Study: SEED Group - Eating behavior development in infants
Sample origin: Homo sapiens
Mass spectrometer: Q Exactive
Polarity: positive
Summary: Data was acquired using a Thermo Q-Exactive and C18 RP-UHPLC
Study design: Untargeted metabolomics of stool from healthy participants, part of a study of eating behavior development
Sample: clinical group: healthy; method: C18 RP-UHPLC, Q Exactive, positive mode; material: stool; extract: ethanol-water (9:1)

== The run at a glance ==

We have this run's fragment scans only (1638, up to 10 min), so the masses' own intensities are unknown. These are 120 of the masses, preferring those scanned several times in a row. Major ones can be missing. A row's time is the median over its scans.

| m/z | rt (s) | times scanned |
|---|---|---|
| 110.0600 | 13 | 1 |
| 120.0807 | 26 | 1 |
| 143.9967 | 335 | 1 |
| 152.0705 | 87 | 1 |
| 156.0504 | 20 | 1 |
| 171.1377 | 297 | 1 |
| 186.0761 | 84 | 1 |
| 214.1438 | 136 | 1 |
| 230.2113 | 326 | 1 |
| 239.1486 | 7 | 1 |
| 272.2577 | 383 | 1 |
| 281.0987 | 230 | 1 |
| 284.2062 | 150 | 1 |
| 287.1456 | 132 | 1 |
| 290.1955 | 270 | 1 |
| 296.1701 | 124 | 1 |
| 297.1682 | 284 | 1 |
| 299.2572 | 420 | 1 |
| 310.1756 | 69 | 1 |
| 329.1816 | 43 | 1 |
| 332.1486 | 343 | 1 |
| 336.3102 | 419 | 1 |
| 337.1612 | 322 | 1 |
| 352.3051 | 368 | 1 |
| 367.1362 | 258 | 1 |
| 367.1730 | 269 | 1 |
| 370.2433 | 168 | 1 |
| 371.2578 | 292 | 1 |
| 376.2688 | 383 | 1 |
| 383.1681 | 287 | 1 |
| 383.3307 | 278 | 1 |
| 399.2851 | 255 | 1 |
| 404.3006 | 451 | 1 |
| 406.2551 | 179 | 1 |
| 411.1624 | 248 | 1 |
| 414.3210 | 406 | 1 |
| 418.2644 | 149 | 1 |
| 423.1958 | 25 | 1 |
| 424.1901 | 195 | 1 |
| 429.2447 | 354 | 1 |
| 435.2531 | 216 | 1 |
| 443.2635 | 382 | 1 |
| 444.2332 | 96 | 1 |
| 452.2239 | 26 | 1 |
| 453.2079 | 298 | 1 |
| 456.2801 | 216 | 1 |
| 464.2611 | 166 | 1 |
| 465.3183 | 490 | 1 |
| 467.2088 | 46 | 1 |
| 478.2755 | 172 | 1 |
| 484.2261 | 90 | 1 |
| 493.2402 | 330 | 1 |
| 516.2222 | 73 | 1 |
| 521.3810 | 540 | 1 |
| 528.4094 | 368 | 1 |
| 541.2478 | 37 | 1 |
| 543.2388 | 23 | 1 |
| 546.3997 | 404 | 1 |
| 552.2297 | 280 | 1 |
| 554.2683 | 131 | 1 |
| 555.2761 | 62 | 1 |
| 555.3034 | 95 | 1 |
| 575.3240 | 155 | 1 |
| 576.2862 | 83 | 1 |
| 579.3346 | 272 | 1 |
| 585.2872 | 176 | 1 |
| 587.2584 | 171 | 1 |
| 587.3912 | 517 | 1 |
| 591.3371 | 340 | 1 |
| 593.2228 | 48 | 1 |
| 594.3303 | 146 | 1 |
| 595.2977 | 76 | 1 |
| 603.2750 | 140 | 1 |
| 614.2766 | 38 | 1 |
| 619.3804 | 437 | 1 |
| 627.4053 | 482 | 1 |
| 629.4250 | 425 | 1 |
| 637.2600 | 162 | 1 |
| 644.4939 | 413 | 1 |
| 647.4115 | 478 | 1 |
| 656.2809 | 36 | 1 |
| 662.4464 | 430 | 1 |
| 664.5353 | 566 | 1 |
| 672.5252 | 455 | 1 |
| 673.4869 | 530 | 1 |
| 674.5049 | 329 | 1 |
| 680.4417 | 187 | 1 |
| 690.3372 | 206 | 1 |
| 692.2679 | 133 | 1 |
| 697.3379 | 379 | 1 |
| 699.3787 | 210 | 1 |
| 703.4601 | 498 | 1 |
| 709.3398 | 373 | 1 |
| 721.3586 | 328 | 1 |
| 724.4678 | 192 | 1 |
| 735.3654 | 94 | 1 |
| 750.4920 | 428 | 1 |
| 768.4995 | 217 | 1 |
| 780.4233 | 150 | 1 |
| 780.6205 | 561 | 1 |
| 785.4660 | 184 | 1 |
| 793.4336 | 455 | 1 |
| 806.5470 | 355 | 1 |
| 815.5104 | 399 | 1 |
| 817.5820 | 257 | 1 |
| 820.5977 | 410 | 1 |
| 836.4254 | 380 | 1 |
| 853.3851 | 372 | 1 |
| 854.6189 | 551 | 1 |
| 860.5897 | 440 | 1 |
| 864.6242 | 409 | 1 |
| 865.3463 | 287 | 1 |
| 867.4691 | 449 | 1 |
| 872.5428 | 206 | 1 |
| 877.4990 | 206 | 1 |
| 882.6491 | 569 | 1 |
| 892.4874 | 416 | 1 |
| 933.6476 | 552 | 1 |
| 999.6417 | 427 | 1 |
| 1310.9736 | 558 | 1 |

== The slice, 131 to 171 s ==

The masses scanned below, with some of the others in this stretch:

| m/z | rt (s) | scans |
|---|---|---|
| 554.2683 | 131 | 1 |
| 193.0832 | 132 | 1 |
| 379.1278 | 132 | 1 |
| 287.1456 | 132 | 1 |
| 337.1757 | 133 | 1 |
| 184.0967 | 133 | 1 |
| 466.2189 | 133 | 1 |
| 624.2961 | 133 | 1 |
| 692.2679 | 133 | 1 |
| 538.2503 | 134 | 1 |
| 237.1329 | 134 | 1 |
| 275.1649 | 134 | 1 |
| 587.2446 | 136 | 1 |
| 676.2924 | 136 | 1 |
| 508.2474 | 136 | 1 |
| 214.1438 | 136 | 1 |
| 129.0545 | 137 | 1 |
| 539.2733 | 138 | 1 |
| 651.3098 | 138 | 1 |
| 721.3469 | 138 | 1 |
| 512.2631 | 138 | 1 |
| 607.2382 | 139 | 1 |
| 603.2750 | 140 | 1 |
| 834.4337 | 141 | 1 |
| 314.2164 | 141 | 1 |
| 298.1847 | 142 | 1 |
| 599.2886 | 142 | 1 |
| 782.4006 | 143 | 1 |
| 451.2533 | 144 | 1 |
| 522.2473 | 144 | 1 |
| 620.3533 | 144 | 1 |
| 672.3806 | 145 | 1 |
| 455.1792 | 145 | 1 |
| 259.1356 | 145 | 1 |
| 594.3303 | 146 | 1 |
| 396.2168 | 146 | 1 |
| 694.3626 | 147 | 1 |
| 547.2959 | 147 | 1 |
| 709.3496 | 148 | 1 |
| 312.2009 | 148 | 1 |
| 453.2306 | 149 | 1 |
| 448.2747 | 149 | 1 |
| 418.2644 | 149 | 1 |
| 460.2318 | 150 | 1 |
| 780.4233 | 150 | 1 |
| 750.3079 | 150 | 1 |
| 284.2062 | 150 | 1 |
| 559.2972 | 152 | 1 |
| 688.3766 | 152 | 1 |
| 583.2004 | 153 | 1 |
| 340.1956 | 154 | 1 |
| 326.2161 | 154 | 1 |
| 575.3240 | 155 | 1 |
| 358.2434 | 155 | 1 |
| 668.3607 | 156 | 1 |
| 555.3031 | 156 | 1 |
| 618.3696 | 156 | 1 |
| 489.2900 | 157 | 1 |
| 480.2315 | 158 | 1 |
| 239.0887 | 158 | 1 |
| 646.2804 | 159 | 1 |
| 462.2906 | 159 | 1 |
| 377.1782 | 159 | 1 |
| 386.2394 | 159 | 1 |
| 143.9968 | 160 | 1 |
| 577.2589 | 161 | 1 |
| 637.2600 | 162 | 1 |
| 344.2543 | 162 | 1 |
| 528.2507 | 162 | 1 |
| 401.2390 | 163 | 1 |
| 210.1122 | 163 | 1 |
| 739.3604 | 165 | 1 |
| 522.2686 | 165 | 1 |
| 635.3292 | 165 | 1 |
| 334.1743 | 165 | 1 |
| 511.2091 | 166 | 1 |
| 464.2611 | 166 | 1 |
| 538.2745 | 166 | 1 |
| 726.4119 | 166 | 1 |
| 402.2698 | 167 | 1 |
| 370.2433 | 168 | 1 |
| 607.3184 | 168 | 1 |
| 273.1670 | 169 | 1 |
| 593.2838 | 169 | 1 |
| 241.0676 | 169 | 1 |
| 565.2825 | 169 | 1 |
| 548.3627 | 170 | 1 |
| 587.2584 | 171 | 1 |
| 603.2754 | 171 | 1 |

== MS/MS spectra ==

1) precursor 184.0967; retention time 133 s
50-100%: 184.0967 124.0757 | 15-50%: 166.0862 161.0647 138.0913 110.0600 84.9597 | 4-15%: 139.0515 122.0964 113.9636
Likely formula C9H13NO3 ([M+H]+, ion C9H14NO3+).
Peak formulas, by exact mass: 110.0600: C6H8NO+ (C3H6O2 lost) | 122.0964: C8H12N+ (CH2O3 lost) | 124.0757: C7H10NO+ (C2H4O2 lost) | 138.0913: C8H12NO+ (CH2O2 lost) | 166.0862: C9H12NO2+ (H2O lost) | 184.0967: precursor
Ranked candidates for C9H13NO3 [M+H]+: CC1(C)OC(=O)C2C(=O)NCCC21 0.07 | O=C(O)CC12CCCN1C(=O)CC2 (in silico) 0.04 | something else 0.89

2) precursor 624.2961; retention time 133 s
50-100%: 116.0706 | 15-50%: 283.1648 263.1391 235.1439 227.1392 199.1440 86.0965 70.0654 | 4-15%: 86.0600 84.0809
By mass alone: 116.0706 C5H10NO2+, 86.0965 C5H12N+, 86.0600 C4H8NO+, 84.0809 C5H10N+, 70.0654 C4H8N+. Commonly read as 86.0965 (leucine or isoleucine immonium), 70.0654 (proline immonium), though other structures fit. Formula: undetermined. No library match.

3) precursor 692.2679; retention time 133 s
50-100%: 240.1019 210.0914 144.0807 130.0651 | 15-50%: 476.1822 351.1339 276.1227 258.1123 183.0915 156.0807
By mass alone: 156.0807 C11H10N+, 144.0807 C10H10N+, 130.0651 C9H8N+. Commonly read as 130.0651 (indole methylene), though other structures fit. Formula: undetermined. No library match.

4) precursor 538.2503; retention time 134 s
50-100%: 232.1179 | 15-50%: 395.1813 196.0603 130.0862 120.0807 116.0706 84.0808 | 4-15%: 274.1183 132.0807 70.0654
By mass alone: 132.0807 C9H10N+, 130.0862 C6H12NO2+, 120.0807 C8H10N+, 116.0706 C5H10NO2+, 84.0808 C5H10N+, 70.0654 C4H8N+. Commonly read as 120.0807 (phenylalanine immonium), 84.0808 (lysine or pipecolate immonium), though other structures fit. Formula: undetermined. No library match.

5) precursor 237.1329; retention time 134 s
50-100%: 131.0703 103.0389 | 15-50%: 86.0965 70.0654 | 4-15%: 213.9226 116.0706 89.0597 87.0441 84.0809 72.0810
By mass alone: 131.0703 C6H11O3+, 116.0706 C5H10NO2+, 103.0389 C4H7O3+, 89.0597 C4H9O2+, 87.0441 C4H7O2+, 86.0965 C5H12N+, 84.0809 C5H10N+, 72.0810 C4H10N+, 70.0654 C4H8N+. Commonly read as 86.0965 (leucine or isoleucine immonium), 70.0654 (proline immonium), though other structures fit. Formula: undetermined. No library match.

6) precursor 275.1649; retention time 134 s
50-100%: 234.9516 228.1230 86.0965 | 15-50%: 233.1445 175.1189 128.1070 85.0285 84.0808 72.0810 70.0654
By mass alone: 128.1070 C7H14NO+, 86.0965 C5H12N+, 85.0285 C4H5O2+, 84.0808 C5H10N+, 72.0810 C4H10N+, 70.0654 C4H8N+. Commonly read as 86.0965 (leucine or isoleucine immonium), 84.0808 (lysine or pipecolate immonium), 70.0654 (proline immonium), though other structures fit. Formula: undetermined. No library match.

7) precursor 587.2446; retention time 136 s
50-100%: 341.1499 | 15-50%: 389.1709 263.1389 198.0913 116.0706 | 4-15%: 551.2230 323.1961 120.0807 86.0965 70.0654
Neutral losses: 2 H2O to 551.2230, C12H20O10 to 263.1389. By mass alone: 120.0807 C8H10N+, 116.0706 C5H10NO2+, 86.0965 C5H12N+, 70.0654 C4H8N+. Formula: undetermined. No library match.

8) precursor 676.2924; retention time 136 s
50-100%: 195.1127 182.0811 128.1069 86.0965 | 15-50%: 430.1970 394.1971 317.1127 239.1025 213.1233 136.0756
By mass alone: 136.0756 C8H10NO+, 128.1069 C7H14NO+, 86.0965 C5H12N+. Commonly read as 136.0756 (tyrosine immonium), 86.0965 (leucine or isoleucine immonium), though other structures fit. Formula: undetermined. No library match.

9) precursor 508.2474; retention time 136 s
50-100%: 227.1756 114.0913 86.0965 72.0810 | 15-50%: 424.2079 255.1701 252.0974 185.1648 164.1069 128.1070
Likely formula C21H37N3O11 ([M+H]+, ion C21H38N3O11+).
Peak formulas, by exact mass: 72.0810: C4H10N+ | 86.0965: C5H12N+ | 114.0913: C6H12NO+ | 128.1070: C7H14NO+ | 164.1069: C10H14NO+ | 185.1648: C10H21N2O+ | 227.1756: C12H23N2O2+ | 252.0974: C11H14N3O4+ | 255.1701: C13H23N2O3+ | 424.2079: C20H30N3O7+

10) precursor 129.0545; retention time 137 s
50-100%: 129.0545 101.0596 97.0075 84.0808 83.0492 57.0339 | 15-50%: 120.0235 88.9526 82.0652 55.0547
Neutral losses: CO to 101.0596, CH2O2 to 83.0492, C2H2O3 to 55.0547. By mass alone: 101.0596 C5H9O2+, 83.0492 C5H7O+, 57.0339 C3H5O+, 55.0547 C4H7+. Formula: undetermined. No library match.

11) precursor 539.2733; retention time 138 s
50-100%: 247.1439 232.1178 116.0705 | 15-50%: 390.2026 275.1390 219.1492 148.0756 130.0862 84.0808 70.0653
By mass alone: 130.0862 C6H12NO2+, 116.0705 C5H10NO2+, 84.0808 C5H10N+, 70.0653 C4H8N+. Commonly read as 84.0808 (lysine or pipecolate immonium), 70.0653 (proline immonium), though other structures fit. Formula: undetermined. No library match.

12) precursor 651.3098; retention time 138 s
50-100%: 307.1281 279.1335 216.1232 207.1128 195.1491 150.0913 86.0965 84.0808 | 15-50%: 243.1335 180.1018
Ion formula probably C28H43N8O10+. This ion alone may not settle the call.
Peak formulas, by exact mass: 84.0808: C5H10N+ | 86.0965: C5H12N+ | 150.0913: C9H12NO+ | 180.1018: C10H14NO2+ | 195.1491: C11H19N2O+ | 207.1128: C11H15N2O2+ | 216.1232: C10H18NO4+ | 243.1335: C11H19N2O4+ | 279.1335: C14H19N2O4+ | 307.1281: C15H19N2O5+

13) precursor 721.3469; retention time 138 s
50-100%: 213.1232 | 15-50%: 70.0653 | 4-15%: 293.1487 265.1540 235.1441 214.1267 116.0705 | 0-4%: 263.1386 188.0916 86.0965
By mass alone: 116.0705 C5H10NO2+, 70.0653 C4H8N+. Commonly read as 70.0653 (proline immonium), though other structures fit. Tentative formulas, best first: C43H49N2O8+, score 0.10. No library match.

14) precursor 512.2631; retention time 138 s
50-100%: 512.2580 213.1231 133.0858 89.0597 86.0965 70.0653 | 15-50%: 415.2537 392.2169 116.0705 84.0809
By mass alone: 116.0705 C5H10NO2+, 89.0597 C4H9O2+, 86.0965 C5H12N+, 84.0809 C5H10N+, 70.0653 C4H8N+. Commonly read as 89.0597 (polyethylene glycol unit), 86.0965 (leucine or isoleucine immonium), 84.0809 (lysine or pipecolate immonium), though other structures fit. Formula: undetermined. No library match.

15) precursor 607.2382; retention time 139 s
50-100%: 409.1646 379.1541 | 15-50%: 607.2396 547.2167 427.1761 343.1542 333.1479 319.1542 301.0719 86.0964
Neutral losses: C2H4O2 to 547.2167, C6H12O6 to 427.1761. By mass alone: 86.0964 C5H12N+. Commonly read as 86.0964 (leucine or isoleucine immonium), though other structures fit. Formula: undetermined. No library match.

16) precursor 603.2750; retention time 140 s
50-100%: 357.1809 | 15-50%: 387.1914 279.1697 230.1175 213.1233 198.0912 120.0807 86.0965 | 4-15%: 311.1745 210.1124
Neutral losses: C12H20O10 to 279.1697. By mass alone: 120.0807 C8H10N+, 86.0965 C5H12N+. Commonly read as 120.0807 (phenylalanine immonium), 86.0965 (leucine or isoleucine immonium), though other structures fit. Formula: undetermined. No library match.

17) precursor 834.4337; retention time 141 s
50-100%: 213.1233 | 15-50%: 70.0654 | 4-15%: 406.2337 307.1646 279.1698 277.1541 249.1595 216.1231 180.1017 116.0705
By mass alone: 116.0705 C5H10NO2+, 70.0654 C4H8N+. Commonly read as 70.0654 (proline immonium), though other structures fit. Formula: undetermined. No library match.

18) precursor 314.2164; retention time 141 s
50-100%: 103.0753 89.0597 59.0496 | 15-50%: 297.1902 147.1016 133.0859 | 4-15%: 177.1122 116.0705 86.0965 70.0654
Likely hexaethylene glycol monomethyl ether, COCCOCCOCCOCCOCCOCCO (C13H28O7, [M+NH4]+).
Peak formulas, by exact mass: 59.0496: C3H7O+ | 89.0597: C4H9O2+ | 103.0753: C5H11O2+ | 147.1016: C7H15O3+ | 297.1902: C13H29O7+ (NH3 lost)
Ranked candidates for C13H28O7 [M+NH4]+: hexaethylene glycol monomethyl ether, COCCOCCOCCOCCOCCOCCO 0.77 | something else 0.23

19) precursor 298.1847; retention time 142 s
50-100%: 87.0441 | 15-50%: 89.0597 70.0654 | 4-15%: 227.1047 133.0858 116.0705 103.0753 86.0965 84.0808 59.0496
Ion formula probably C12H28NO7+. A better scan would help confirm this.
Peak formulas, by exact mass: 59.0496: C3H7O+ | 87.0441: C4H7O2+ | 89.0597: C4H9O2+ | 103.0753: C5H11O2+

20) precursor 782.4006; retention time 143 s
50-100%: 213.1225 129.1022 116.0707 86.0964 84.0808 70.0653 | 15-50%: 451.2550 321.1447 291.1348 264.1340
By mass alone: 129.1022 C6H13N2O+, 116.0707 C5H10NO2+, 86.0964 C5H12N+, 84.0808 C5H10N+, 70.0653 C4H8N+. Commonly read as 86.0964 (leucine or isoleucine immonium), 84.0808 (lysine or pipecolate immonium), 70.0653 (proline immonium), though other structures fit. Formula: undetermined. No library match.

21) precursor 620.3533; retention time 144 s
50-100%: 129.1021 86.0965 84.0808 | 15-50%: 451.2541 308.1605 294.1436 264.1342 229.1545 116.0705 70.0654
By mass alone: 129.1021 C6H13N2O+, 116.0705 C5H10NO2+, 86.0965 C5H12N+, 84.0808 C5H10N+, 70.0654 C4H8N+. Commonly read as 86.0965 (leucine or isoleucine immonium), 84.0808 (lysine or pipecolate immonium), 70.0654 (proline immonium), though other structures fit. Formula: undetermined. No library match.

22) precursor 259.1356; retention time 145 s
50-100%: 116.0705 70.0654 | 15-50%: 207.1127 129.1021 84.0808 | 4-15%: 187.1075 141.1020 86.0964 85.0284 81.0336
By mass alone: 129.1021 C6H13N2O+, 116.0705 C5H10NO2+, 85.0284 C4H5O2+, 81.0336 C5H5O+. Formula: undetermined. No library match.

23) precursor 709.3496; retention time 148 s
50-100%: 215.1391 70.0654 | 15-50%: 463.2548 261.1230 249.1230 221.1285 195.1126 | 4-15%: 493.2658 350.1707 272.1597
By mass alone: 70.0654 C4H8N+. Commonly read as 70.0654 (proline immonium), though other structures fit. Tentative formulas, best first: C30H53N4O15+, score 0.16. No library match.

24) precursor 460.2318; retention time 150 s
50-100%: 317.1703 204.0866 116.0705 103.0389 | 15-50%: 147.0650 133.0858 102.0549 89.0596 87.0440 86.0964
By mass alone: 147.0650 C6H11O4+, 116.0705 C5H10NO2+, 103.0389 C4H7O3+, 102.0549 C4H8NO2+, 89.0596 C4H9O2+, 87.0440 C4H7O2+, 86.0964 C5H12N+. Commonly read as 89.0596 (polyethylene glycol unit), 86.0964 (leucine or isoleucine immonium), though other structures fit. Formula: undetermined. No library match.

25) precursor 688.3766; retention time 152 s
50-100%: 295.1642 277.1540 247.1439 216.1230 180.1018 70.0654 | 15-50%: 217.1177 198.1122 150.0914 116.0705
By mass alone: 150.0914 C9H12NO+, 116.0705 C5H10NO2+, 70.0654 C4H8N+. Commonly read as 70.0654 (proline immonium), though other structures fit. Formula: undetermined. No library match.

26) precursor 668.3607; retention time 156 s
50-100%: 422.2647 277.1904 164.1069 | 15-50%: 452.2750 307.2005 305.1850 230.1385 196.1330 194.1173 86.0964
By mass alone: 164.1069 C10H14NO+, 86.0964 C5H12N+. Commonly read as 86.0964 (leucine or isoleucine immonium), though other structures fit. Formula: undetermined. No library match.

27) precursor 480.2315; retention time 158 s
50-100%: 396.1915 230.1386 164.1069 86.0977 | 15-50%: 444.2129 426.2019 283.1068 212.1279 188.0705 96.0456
Likely formula C23H33N3O8 ([M+H]+, ion C23H34N3O8+).
Peak formulas, by exact mass: 164.1069: C10H14NO+ | 188.0705: C11H10NO2+ | 212.1279: C11H18NO3+ | 230.1386: C11H20NO4+ | 396.1915: C22H26N3O4+ | 426.2019: C23H28N3O5+ (3 H2O lost) | 444.2129: C23H30N3O6+ (2 H2O lost)
Ranked candidates for C23H33N3O8 [M+H]+: CC(C)CC(NCC(=O)C(O)C(O)C(O)CO)C(=O)NC(Cc1c[nH]c2ccccc12)C(=O)O (in silico) 0.15 | CCC(C)C(NCC(=O)C(O)C(O)C(O)CO)C(=O)NC(Cc1c[nH]c2ccccc12)C(=O)O (in silico) 0.04 | something else 0.81

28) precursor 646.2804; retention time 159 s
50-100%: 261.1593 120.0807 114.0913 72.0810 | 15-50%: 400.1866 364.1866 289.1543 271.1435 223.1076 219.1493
By mass alone: 120.0807 C8H10N+, 114.0913 C6H12NO+, 72.0810 C4H10N+. Commonly read as 120.0807 (phenylalanine immonium), though other structures fit. Formula: undetermined. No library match.

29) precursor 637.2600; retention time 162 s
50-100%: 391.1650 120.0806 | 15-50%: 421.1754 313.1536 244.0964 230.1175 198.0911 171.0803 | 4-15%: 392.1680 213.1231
Neutral losses: C12H20O10 to 313.1536. By mass alone: 120.0806 C8H10N+. Commonly read as 120.0806 (phenylalanine immonium), though other structures fit. Formula: undetermined. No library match.

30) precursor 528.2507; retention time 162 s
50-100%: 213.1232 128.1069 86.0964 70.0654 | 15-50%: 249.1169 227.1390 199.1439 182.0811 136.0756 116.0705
By mass alone: 136.0756 C8H10NO+, 128.1069 C7H14NO+, 116.0705 C5H10NO2+, 86.0964 C5H12N+, 70.0654 C4H8N+. Commonly read as 136.0756 (tyrosine immonium), 86.0964 (leucine or isoleucine immonium), 70.0654 (proline immonium), though other structures fit. Formula: undetermined. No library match.

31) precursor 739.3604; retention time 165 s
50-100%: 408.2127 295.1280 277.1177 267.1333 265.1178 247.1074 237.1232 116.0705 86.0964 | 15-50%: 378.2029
By mass alone: 116.0705 C5H10NO2+, 86.0964 C5H12N+. Commonly read as 86.0964 (leucine or isoleucine immonium), though other structures fit. Tentative formulas, best first: C31H55N4O16+, score 0.37. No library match.

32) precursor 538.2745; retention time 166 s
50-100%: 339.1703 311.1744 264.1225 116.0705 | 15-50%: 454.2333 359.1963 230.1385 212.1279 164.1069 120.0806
Likely formula C26H39N3O9 ([M+H]+, ion C26H40N3O9+).
Peak formulas, by exact mass: 116.0705: C5H10NO2+ | 120.0806: C8H10N+ | 164.1069: C10H14NO+ | 212.1279: C11H18NO3+ | 230.1385: C11H20NO4+ | 264.1225: C14H18NO4+ | 311.1744: C19H23N2O2+ | 359.1963: C20H27N2O4+ | 454.2333: C25H32N3O5+
Ranked candidates for C26H39N3O9 [M+H]+: CC(C)CC(NCC(=O)C(O)C(O)C(O)CO)C(=O)NC(Cc1ccccc1)C(=O)N1CCCC1C(=O)O (in silico) 0.10 | something else 0.90

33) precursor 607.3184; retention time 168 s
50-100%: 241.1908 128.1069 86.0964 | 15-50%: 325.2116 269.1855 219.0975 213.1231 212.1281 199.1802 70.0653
By mass alone: 128.1069 C7H14NO+, 86.0964 C5H12N+, 70.0653 C4H8N+. Commonly read as 86.0964 (leucine or isoleucine immonium), 70.0653 (proline immonium), though other structures fit. Tentative formulas, best first: C26H47N4O12+, score 0.15. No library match.

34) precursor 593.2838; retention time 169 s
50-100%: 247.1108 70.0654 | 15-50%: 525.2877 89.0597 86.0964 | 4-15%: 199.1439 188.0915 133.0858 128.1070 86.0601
By mass alone: 128.1070 C7H14NO+, 89.0597 C4H9O2+, 86.0964 C5H12N+, 86.0601 C4H8NO+, 70.0654 C4H8N+. Commonly read as 89.0597 (polyethylene glycol unit), 86.0964 (leucine or isoleucine immonium), 70.0654 (proline immonium), though other structures fit. Formula: undetermined. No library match.

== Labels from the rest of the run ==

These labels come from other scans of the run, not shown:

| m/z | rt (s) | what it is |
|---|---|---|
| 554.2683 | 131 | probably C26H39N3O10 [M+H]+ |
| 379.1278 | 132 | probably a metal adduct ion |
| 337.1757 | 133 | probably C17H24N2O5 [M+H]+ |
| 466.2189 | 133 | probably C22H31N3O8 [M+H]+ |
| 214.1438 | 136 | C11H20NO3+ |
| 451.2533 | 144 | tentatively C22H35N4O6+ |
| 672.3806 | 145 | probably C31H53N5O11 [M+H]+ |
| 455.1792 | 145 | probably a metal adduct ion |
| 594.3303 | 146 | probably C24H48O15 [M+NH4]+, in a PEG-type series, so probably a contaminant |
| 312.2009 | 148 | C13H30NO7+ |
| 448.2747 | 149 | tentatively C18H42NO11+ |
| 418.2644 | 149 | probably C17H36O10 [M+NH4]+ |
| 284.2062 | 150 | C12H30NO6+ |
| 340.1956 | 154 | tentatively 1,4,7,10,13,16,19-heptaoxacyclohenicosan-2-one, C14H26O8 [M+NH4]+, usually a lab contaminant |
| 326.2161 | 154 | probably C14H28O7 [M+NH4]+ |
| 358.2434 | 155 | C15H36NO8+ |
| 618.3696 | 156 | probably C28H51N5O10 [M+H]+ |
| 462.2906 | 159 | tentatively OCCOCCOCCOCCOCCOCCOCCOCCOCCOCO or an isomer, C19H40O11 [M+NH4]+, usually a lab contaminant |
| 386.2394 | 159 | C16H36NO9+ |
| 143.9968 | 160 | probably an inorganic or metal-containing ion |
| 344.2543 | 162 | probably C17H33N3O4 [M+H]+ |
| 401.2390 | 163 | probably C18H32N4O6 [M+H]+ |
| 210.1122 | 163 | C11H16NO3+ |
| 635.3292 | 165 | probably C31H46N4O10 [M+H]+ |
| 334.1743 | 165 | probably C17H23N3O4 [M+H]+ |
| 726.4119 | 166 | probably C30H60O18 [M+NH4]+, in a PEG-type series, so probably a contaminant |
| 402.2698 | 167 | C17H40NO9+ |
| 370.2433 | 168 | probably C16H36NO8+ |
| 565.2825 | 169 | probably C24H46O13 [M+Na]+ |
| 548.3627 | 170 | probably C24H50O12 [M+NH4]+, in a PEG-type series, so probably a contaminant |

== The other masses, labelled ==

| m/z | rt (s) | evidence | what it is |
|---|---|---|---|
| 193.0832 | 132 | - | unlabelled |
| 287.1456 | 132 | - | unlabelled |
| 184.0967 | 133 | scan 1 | probably C9H13NO3 [M+H]+ |
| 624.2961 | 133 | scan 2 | unlabelled |
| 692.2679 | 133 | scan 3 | unlabelled |
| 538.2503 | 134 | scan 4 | unlabelled |
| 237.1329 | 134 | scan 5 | unlabelled |
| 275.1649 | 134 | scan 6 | unlabelled |
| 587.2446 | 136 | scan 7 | unlabelled |
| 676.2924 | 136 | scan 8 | unlabelled |
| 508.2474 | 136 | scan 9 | probably C21H37N3O11 [M+H]+ |
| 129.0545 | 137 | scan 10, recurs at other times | unlabelled (perhaps background, or a peak's tail) |
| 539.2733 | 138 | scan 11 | unlabelled |
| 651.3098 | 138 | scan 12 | tentatively C28H43N8O10+ |
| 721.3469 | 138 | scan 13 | unlabelled |
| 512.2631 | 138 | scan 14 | unlabelled |
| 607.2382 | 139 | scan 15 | unlabelled |
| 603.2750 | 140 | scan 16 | unlabelled |
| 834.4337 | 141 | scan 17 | unlabelled |
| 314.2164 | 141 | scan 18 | likely hexaethylene glycol monomethyl ether, C13H28O7 [M+NH4]+, usually a lab contaminant |
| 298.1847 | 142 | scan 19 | tentatively C12H28NO7+ |
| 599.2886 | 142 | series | likely a PEG-type polymer or detergent, in a series 44.026 Da apart in neutral mass |
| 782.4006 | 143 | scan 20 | unlabelled |
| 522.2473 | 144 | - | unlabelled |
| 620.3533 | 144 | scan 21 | unlabelled |
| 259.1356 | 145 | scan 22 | unlabelled |
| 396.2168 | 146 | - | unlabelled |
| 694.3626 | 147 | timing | probably [M+Na]+ of the molecule that gives 672.3806 (C31H53N5O11) |
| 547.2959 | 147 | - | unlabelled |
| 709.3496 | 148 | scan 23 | unlabelled |
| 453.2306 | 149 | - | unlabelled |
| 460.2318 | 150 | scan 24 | unlabelled |
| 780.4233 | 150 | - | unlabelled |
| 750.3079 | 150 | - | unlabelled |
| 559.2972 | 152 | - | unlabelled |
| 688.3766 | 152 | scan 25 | unlabelled |
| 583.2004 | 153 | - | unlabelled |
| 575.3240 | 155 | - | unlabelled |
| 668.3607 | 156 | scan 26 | unlabelled |
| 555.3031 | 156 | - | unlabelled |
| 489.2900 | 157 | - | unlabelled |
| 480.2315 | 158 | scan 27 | probably C23H33N3O8 [M+H]+ |
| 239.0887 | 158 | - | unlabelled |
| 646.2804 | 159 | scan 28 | unlabelled |
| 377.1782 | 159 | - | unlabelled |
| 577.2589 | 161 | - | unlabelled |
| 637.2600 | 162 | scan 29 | unlabelled |
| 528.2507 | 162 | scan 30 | unlabelled |
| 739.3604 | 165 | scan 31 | unlabelled |
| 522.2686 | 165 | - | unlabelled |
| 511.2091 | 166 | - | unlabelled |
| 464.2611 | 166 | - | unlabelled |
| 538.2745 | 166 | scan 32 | probably C26H39N3O9 [M+H]+ |
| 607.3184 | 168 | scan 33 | unlabelled |
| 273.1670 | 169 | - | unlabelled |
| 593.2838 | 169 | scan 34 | unlabelled |
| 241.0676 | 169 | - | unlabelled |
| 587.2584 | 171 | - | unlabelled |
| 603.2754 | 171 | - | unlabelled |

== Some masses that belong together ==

- At 145 s, 2 masses probably come from one molecule, C31H53N5O11: 672.3806 [M+H]+ and 694.3626 [M+Na]+.